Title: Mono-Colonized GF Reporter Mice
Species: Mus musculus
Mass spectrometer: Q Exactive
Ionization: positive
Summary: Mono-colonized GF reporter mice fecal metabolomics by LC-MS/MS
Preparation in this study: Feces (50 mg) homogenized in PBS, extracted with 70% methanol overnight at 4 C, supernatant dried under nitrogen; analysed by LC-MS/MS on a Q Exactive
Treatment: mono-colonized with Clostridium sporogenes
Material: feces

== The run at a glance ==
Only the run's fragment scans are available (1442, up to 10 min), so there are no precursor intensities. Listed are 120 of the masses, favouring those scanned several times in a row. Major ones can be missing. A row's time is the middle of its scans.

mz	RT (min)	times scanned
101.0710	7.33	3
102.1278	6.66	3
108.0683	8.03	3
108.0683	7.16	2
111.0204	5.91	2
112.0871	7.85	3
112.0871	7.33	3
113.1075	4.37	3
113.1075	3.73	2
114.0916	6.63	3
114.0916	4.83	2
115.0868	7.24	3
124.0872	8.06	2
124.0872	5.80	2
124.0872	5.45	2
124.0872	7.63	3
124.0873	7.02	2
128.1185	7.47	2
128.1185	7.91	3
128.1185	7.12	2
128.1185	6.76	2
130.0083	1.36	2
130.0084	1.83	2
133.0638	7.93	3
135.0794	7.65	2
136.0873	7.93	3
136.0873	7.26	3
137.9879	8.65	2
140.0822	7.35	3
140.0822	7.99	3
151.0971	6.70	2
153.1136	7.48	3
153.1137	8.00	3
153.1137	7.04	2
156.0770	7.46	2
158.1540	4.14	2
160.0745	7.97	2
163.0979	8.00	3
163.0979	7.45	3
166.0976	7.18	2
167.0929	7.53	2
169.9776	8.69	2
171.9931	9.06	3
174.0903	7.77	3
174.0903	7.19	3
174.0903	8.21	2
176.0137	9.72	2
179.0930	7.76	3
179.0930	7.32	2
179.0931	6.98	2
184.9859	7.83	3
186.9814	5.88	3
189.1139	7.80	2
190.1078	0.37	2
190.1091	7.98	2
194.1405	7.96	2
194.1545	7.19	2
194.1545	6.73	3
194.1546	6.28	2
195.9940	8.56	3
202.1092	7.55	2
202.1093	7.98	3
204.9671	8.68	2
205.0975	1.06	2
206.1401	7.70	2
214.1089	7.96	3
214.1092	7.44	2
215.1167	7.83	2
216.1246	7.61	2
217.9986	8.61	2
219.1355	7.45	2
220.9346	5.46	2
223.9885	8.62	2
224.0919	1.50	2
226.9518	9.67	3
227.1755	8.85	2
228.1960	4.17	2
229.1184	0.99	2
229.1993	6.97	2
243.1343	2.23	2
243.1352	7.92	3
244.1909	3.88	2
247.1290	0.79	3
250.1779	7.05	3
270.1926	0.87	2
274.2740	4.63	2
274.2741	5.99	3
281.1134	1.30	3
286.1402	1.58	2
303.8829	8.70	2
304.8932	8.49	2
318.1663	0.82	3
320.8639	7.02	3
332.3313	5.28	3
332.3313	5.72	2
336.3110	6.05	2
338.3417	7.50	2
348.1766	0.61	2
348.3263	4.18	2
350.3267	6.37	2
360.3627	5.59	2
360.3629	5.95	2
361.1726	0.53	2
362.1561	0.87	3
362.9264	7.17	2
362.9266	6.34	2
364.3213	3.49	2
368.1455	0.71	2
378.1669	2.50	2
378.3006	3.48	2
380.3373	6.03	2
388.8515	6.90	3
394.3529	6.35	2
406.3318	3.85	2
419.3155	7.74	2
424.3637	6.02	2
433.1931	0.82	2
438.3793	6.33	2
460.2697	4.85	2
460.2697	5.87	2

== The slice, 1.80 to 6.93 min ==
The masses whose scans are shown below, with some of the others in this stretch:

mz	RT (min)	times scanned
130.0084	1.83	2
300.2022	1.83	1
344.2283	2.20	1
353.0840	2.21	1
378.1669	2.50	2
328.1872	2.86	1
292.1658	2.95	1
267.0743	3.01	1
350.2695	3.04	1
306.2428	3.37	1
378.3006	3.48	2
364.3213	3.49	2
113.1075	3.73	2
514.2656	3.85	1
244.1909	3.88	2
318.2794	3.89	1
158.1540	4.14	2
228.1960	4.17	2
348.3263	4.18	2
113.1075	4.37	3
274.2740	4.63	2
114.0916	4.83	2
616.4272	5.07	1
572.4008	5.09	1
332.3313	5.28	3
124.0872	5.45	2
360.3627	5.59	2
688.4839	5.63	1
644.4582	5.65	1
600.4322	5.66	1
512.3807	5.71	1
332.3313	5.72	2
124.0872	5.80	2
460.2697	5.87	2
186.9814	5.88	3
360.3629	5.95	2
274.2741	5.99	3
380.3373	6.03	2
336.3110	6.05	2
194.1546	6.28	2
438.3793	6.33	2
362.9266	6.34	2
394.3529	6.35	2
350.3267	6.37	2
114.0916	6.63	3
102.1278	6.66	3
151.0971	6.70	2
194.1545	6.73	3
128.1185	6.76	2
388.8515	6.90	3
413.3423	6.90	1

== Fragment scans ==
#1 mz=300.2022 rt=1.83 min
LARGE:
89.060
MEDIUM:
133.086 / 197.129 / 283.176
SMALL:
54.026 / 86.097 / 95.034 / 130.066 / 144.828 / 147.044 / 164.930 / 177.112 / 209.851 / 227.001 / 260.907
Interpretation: C12H26O7, seen as [M+NH4]+; assigned to Hexaethylene glycol, OCCOCCOCCOCCOCCOCCO. Confidence 0.91.
Peak assignments: m/z 283.176 C12H27O7+ (NH3 lost); m/z 133.086 C6H13O3+ (*CCOCCOCCO); m/z 95.034 C2H7O4+; m/z 89.060 C4H9O2+ (*CCOCCO)
Candidates for C12H26O7 [M+NH4]+, with the chance of each: 0.91 Hexaethylene glycol, OCCOCCOCCOCCOCCOCCO; 0.09 something else

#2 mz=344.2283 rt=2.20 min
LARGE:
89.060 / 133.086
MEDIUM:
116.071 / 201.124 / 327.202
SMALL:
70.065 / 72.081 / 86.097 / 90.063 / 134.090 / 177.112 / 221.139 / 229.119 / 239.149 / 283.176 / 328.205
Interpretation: C14H30O8, seen as [M+NH4]+; assigned to heptaethylene glycol, OCCOCCOCCOCCOCCOCCOCCO. Confidence 0.99.
Peak assignments: m/z 327.202 C14H31O8+ (NH3 lost); m/z 177.112 C8H17O4+ (*CCOCCOCCOCCO); m/z 133.086 C6H13O3+ (*CCOCCOCCO); m/z 89.060 C4H9O2+ (*CCOCCO)
Candidates for C14H30O8 [M+NH4]+, with the chance of each: 0.99 heptaethylene glycol, OCCOCCOCCOCCOCCOCCOCCO; 0.01 something else

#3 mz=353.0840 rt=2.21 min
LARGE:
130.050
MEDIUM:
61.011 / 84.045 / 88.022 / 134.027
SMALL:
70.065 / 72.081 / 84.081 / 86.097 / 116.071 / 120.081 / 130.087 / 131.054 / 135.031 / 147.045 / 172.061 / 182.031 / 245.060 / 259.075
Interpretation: Ion C12H21N2O6S2+, likely [M+H]+ of C12H20N2O6S2; structure open. Confidence 0.99. Class: Carboxylic acids and derivatives.
Peak assignments: m/z 259.075 C10H15N2O4S+ (C2H6O2S lost); m/z 172.061 C7H10NO4+ (C5H11NO2S2 lost); m/z 134.027 C4H8NO2S+; m/z 130.087 C6H12NO2+; m/z 130.050 C5H8NO3+; m/z 88.022 C3H6NS+; m/z 86.097 C5H12N+; m/z 84.081 C5H10N+; m/z 84.045 C4H6NO+; m/z 70.065 C4H8N+; m/z 61.011 C2H5S+
Candidates for C12H20N2O6S2 [M+H]+, with the chance of each: 0.17 CSCSCC(NC(=O)CCC(NC(C)=O)C(=O)O)C(=O)O (in silico); 0.83 something else

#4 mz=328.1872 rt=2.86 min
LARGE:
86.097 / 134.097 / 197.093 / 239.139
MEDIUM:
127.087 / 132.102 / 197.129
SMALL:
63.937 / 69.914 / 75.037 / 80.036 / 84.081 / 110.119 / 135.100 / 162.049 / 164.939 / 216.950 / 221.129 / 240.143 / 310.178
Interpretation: Level 4: C15H25N3O5 | [M+H]+.
Peak assignments: m/z 310.178 C15H24N3O4+ (H2O lost); m/z 239.139 C12H19N2O3+ (C3H7NO2 lost); m/z 221.129 C12H17N2O2+ (C3H9NO3 lost); m/z 197.129 C10H17N2O2+ (C5H9NO3 lost); m/z 197.093 C9H13N2O3+ (C6H13NO2 lost); m/z 134.097 C9H12N+ (C6H14N2O5 lost); m/z 132.102 C6H14NO2+ (C9H12N2O3 lost); m/z 127.087 C6H11N2O+; m/z 86.097 C5H12N+; m/z 84.081 C5H10N+

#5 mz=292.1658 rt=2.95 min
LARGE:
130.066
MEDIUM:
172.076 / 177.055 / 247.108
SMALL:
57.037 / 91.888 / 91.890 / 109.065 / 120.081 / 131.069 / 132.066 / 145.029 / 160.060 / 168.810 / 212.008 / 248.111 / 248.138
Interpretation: Ion C15H22N3O3+, likely [M+NH4]+ of C15H18N2O3; structure open. Confidence 0.90.
Peak assignments: m/z 247.108 C13H15N2O3+ (C2H7N lost); m/z 177.055 C10H9O3+ (C5H13N3 lost); m/z 172.076 C11H10NO+ (C4H12N2O2 lost); m/z 145.029 C9H5O2+ (C6H17N3O lost); m/z 132.066 C5H10NO3+ (C10H12N2 lost); m/z 130.066 C9H8N+ (C6H14N2O3 lost); m/z 120.081 C8H10N+ (C7H12N2O3 lost); m/z 109.065 C7H9O+ (C8H13N3O2 lost)

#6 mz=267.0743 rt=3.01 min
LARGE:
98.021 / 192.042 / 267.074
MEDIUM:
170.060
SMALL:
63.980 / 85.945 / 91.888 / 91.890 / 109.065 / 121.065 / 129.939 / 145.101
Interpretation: Ion C13H12N2NaO3+, likely [M+Na]+ of C13H12N2O3; structure open. Confidence 0.98.
Peak assignments: m/z 267.074 C13H12N2NaO3+ precursor; m/z 192.042 C11H7NNaO+ (C2H5NO2 lost); m/z 170.060 C11H8NO+ (C2H4NNaO2 lost); m/z 121.065 C8H9O+ (C5H3N2NaO2 lost); m/z 109.065 C7H9O+ (C6H3N2NaO2 lost); m/z 98.021 C2H5NNaO2+ (C11H7NO lost)
Candidates for C13H12N2O3 [M+Na]+, with the chance of each: 0.15 2-[3-(1H-indol-2-yl)prop-2-enoylamino]acetic acid, O=C(O)CNC(=O)C=Cc1cc2ccccc2[nH]1; 0.14 Indolyl-3-acryloylglycine, O=C(O)CNC(=O)C=Cc1c[nH]c2ccccc12; 0.71 something else

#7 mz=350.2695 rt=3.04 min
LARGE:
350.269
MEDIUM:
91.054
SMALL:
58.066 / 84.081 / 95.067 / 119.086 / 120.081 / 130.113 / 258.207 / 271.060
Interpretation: Ion formula C21H36NO3+; adduct and structure open. Confidence 1.00.
Peak assignments: m/z 350.269 C21H36NO3+ precursor; m/z 258.207 C14H28NO3+ (C7H8 lost); m/z 120.081 C8H10N+; m/z 119.086 C9H11+; m/z 91.054 C7H7+; m/z 84.081 C5H10N+; m/z 58.066 C3H8N+
Candidates for C21H36NO3 [M]+, with the chance of each: 0.13 C[N+](C)(CCCCCCCCCCC(O)C(=O)O)Cc1ccccc1 (in silico); 0.87 something else

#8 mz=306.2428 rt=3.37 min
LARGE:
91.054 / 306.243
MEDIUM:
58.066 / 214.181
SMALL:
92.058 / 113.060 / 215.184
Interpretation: Ion C19H32NO2+, likely [M]+ of C19H32NO2; structure open. Confidence 0.97.
Peak assignments: m/z 306.243 C19H32NO2+ precursor; m/z 214.181 C12H24NO2+ (C7H8 lost); m/z 91.054 C7H7+; m/z 58.066 C3H8N+
Candidates for C19H32NO2 [M]+, with the chance of each: 0.21 C[N+](C)(CCCCCCCCCC(=O)O)Cc1ccccc1 (in silico); 0.79 something else

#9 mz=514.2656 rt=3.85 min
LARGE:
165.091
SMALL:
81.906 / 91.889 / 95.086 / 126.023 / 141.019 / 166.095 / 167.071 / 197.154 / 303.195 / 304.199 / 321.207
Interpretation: Ion C25H40NO10+, likely [M+NH4]+ of C25H36O10; structure open. Confidence 0.98.
Peak assignments: m/z 321.207 C19H29O4+ (C6H11NO6 lost); m/z 303.195 C19H27O3+; m/z 165.091 C10H13O2+; m/z 141.019 C6H5O4+
Candidates for C25H36O10 [M+NH4]+, with the chance of each: 0.16 alpha-CMBHC glucuronide, Cc1c(C)c2c(c(C)c1OC1OC(C(=O)O)C(O)C(O)C1O)CCC(C)(CCCC(C)C(=O)O)O2; 0.84 something else

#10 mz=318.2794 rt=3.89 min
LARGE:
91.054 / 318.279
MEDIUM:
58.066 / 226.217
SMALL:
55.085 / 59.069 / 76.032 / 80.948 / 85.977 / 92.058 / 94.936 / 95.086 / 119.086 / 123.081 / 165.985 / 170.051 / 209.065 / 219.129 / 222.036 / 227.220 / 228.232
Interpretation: Ion C21H36NO+, likely [M]+ of C21H36NO; structure open. Confidence 0.91. Class: Benzene and substituted derivatives.
Peak assignments: m/z 318.279 C21H36NO+ precursor; m/z 228.232 C14H30NO+ (C7H6 lost); m/z 226.217 C14H28NO+ (C7H8 lost); m/z 123.081 C8H11O+ (C13H25N lost); m/z 119.086 C9H11+ (C12H25NO lost); m/z 95.086 C7H11+; m/z 91.054 C7H7+; m/z 58.066 C3H8N+
Candidates for C21H36NO [M]+, with the chance of each: 0.23 CC(=O)CCCCCCCCCC[N+](C)(C)Cc1ccccc1 (in silico); 0.77 something else

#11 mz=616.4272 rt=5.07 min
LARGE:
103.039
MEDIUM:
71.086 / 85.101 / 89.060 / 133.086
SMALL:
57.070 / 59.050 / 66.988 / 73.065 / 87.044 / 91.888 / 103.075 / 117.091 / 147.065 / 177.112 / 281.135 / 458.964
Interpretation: Ion C29H62NO12+, likely [M+NH4]+ of C29H58O12; structure open. Confidence 0.99.
Peak assignments: m/z 177.112 C8H17O4+; m/z 147.065 C6H11O4+; m/z 133.086 C6H13O3+; m/z 117.091 C6H13O2+; m/z 103.075 C5H11O2+; m/z 103.039 C4H7O3+; m/z 89.060 C4H9O2+; m/z 87.044 C4H7O2+; m/z 85.101 C6H13+; m/z 73.065 C4H9O+; m/z 71.086 C5H11+; m/z 59.050 C3H7O+; m/z 57.070 C4H9+
Candidates for C29H58O12 [M+NH4]+, with the chance of each: 0.49 CCCCCCCCCOCCOCCOCCOCCOCCOCCOCCOCCOCCOCC(=O)O; 0.04 CCCCCCCCCOCCOCCOC(=O)COCCOCCOCCOCCOCCOCCOCCO (in silico); 0.47 something else

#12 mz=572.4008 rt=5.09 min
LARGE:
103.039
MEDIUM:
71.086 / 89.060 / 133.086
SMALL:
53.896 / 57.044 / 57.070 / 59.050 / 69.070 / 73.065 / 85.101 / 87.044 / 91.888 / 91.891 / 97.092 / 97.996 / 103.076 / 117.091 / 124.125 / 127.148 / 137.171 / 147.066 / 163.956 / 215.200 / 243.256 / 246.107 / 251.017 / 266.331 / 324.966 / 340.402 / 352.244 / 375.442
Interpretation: Ion C27H58NO11+, likely [M+NH4]+ of C27H54O11; structure open. Confidence 0.97.
Peak assignments: m/z 215.200 C13H27O2+; m/z 147.066 C6H11O4+; m/z 133.086 C6H13O3+; m/z 127.148 C9H19+; m/z 117.091 C6H13O2+; m/z 103.076 C5H11O2+; m/z 103.039 C4H7O3+; m/z 89.060 C4H9O2+; m/z 87.044 C4H7O2+; m/z 85.101 C6H13+; m/z 73.065 C4H9O+; m/z 71.086 C5H11+; m/z 69.070 C5H9+; m/z 59.050 C3H7O+; m/z 57.070 C4H9+
Candidates for C27H54O11 [M+NH4]+, with the chance of each: 0.21 CCCCCCCCCOCCOCCOCCOCCOCCOCCOCCOCCOCC(=O)O (in silico); 0.79 something else

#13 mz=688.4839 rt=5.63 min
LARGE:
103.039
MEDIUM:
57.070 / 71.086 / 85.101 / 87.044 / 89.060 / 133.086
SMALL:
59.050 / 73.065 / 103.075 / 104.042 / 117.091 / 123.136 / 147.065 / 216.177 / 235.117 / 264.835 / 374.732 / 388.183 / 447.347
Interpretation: Ion C33H70NO13+, likely [M+NH4]+ of C33H66O13; structure open. Confidence 0.99.
Peak assignments: m/z 388.183 C14H30NO11+; m/z 235.117 C10H19O6+; m/z 147.065 C6H11O4+; m/z 133.086 C6H13O3+; m/z 117.091 C6H13O2+; m/z 103.075 C5H11O2+; m/z 103.039 C4H7O3+; m/z 89.060 C4H9O2+; m/z 87.044 C4H7O2+; m/z 85.101 C6H13+; m/z 73.065 C4H9O+; m/z 71.086 C5H11+; m/z 59.050 C3H7O+; m/z 57.070 C4H9+
Candidates for C33H66O13 [M+NH4]+, with the chance of each: 0.19 CCCCCCCCCCCOCCOCCOCCOCCOCCOCCOCCOCCOCCOCCOCC(=O)O (in silico); 0.81 something else

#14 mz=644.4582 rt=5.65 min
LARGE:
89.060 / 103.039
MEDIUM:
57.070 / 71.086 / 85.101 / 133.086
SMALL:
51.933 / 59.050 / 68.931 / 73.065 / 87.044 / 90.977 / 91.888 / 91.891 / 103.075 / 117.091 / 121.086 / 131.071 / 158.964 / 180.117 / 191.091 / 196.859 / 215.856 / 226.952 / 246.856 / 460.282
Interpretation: Ion C31H66NO12+, likely [M+NH4]+ of C31H62O12; structure open. Confidence 0.98.
Peak assignments: m/z 191.091 C8H15O5+; m/z 133.086 C6H13O3+; m/z 131.071 C6H11O3+; m/z 117.091 C6H13O2+; m/z 103.075 C5H11O2+; m/z 103.039 C4H7O3+; m/z 89.060 C4H9O2+; m/z 87.044 C4H7O2+; m/z 85.101 C6H13+; m/z 73.065 C4H9O+; m/z 71.086 C5H11+; m/z 59.050 C3H7O+; m/z 57.070 C4H9+
Candidates for C31H62O12 [M+NH4]+, with the chance of each: 0.49 CCCCCCCCCCCOCCOCCOCCOCCOCCOCCOCCOCCOCCOCC(=O)O; 0.51 something else

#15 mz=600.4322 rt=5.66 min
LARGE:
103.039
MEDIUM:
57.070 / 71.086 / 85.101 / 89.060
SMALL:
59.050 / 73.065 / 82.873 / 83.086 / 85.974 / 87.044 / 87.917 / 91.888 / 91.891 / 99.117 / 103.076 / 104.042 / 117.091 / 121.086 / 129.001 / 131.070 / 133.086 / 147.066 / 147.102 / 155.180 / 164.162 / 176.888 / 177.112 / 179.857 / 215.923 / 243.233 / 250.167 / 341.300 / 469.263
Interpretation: Ion C29H62NO11+, likely [M+NH4]+ of C29H58O11; structure open. Confidence 0.98.
Peak assignments: m/z 147.102 C7H15O3+; m/z 147.066 C6H11O4+; m/z 133.086 C6H13O3+; m/z 131.070 C6H11O3+; m/z 117.091 C6H13O2+; m/z 103.076 C5H11O2+; m/z 103.039 C4H7O3+; m/z 89.060 C4H9O2+; m/z 87.044 C4H7O2+; m/z 85.101 C6H13+; m/z 73.065 C4H9O+; m/z 71.086 C5H11+; m/z 59.050 C3H7O+; m/z 57.070 C4H9+
Candidates for C29H58O11 [M+NH4]+, with the chance of each: 0.19 CCCCCCCCCCCOCCOCCOCCOCCOCCOCCOCCOCCOCC(=O)O (in silico); 0.81 something else

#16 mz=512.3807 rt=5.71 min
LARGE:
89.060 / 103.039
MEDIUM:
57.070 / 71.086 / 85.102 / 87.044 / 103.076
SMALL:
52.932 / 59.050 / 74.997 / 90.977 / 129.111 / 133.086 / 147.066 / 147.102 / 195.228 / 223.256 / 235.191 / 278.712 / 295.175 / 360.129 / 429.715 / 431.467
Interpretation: Ion C25H54NO9+, likely [M+NH4]+ of C25H50O9; structure open. Confidence 0.96.
Peak assignments: m/z 295.175 C13H27O7+; m/z 235.191 C12H27O4+; m/z 147.102 C7H15O3+; m/z 147.066 C6H11O4+; m/z 133.086 C6H13O3+; m/z 103.076 C5H11O2+; m/z 103.039 C4H7O3+; m/z 89.060 C4H9O2+; m/z 87.044 C4H7O2+; m/z 85.102 C6H13+; m/z 71.086 C5H11+; m/z 59.050 C3H7O+; m/z 57.070 C4H9+
Candidates for C25H50O9 [M+NH4]+, with the chance of each: 0.46 CCCCCCCCCCCOCCOCCOCCOCCOCCOCCOCC(=O)O; 0.03 CCCCCCCCCCOCCOCCOCCOCCOCCOCCOCC(=O)OC; 0.51 something else

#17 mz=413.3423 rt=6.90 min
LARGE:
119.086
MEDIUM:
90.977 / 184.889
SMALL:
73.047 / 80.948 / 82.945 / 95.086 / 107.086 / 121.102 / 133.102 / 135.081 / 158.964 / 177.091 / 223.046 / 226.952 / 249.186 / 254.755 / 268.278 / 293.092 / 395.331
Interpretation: Ion formula C28H45O2+; adduct and structure open. Confidence 0.99.
Peak assignments: m/z 395.331 C28H43O+ (H2O lost); m/z 249.186 C16H25O2+ (C12H20 lost); m/z 177.091 C11H13O2+; m/z 135.081 C9H11O+; m/z 133.102 C10H13+; m/z 121.102 C9H13+; m/z 119.086 C9H11+; m/z 107.086 C8H11+; m/z 95.086 C7H11+

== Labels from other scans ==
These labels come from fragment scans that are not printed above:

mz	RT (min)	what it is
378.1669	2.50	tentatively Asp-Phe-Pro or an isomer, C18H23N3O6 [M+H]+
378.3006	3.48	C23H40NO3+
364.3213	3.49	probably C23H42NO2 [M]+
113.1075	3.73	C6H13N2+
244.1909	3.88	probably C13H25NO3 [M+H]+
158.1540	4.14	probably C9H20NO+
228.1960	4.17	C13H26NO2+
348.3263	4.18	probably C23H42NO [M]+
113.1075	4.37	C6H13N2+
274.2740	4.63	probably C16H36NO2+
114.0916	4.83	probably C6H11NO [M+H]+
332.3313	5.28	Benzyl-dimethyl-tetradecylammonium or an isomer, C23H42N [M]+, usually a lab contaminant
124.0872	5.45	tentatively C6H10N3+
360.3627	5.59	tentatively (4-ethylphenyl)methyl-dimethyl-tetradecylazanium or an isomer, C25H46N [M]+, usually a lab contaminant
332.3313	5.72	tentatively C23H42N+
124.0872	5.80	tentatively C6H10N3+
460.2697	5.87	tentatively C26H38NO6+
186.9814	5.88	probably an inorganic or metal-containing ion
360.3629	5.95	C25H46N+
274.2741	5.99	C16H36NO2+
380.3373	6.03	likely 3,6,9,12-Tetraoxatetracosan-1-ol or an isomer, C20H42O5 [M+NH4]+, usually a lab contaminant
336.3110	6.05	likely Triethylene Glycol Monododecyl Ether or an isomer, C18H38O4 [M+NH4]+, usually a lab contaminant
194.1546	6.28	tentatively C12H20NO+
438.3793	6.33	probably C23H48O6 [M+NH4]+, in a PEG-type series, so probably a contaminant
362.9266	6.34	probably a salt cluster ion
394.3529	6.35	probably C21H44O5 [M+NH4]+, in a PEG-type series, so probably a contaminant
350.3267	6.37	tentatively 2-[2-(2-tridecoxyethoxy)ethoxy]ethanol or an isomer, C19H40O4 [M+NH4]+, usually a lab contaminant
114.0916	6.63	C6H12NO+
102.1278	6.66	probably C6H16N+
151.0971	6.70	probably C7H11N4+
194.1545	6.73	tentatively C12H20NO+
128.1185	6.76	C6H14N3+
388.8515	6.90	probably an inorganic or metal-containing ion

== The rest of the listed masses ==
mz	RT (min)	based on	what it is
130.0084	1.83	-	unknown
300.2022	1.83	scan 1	Hexaethylene glycol, C12H26O7 [M+NH4]+, usually a lab contaminant
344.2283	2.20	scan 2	heptaethylene glycol, C14H30O8 [M+NH4]+, usually a lab contaminant
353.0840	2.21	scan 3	probably C12H20N2O6S2 [M+H]+
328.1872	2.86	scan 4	probably C15H25N3O5 [M+H]+
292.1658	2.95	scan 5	probably C15H18N2O3 [M+NH4]+
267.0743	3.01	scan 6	probably C13H12N2O3 [M+Na]+
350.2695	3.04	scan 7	C21H36NO3+
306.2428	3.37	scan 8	probably C19H32NO2 [M]+
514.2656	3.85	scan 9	probably C25H36O10 [M+NH4]+
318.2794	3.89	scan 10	probably C21H36NO [M]+
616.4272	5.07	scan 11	probably C29H58O12 [M+NH4]+
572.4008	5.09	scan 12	probably C27H54O11 [M+NH4]+
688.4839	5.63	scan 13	probably C33H66O13 [M+NH4]+, in a PEG-type series, so probably a contaminant
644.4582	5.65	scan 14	probably C31H62O12 [M+NH4]+, in a PEG-type series, so probably a contaminant
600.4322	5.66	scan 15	probably C29H58O11 [M+NH4]+, in a PEG-type series, so probably a contaminant
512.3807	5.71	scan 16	probably C25H50O9 [M+NH4]+, in a PEG-type series, so probably a contaminant
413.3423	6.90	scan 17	C28H45O2+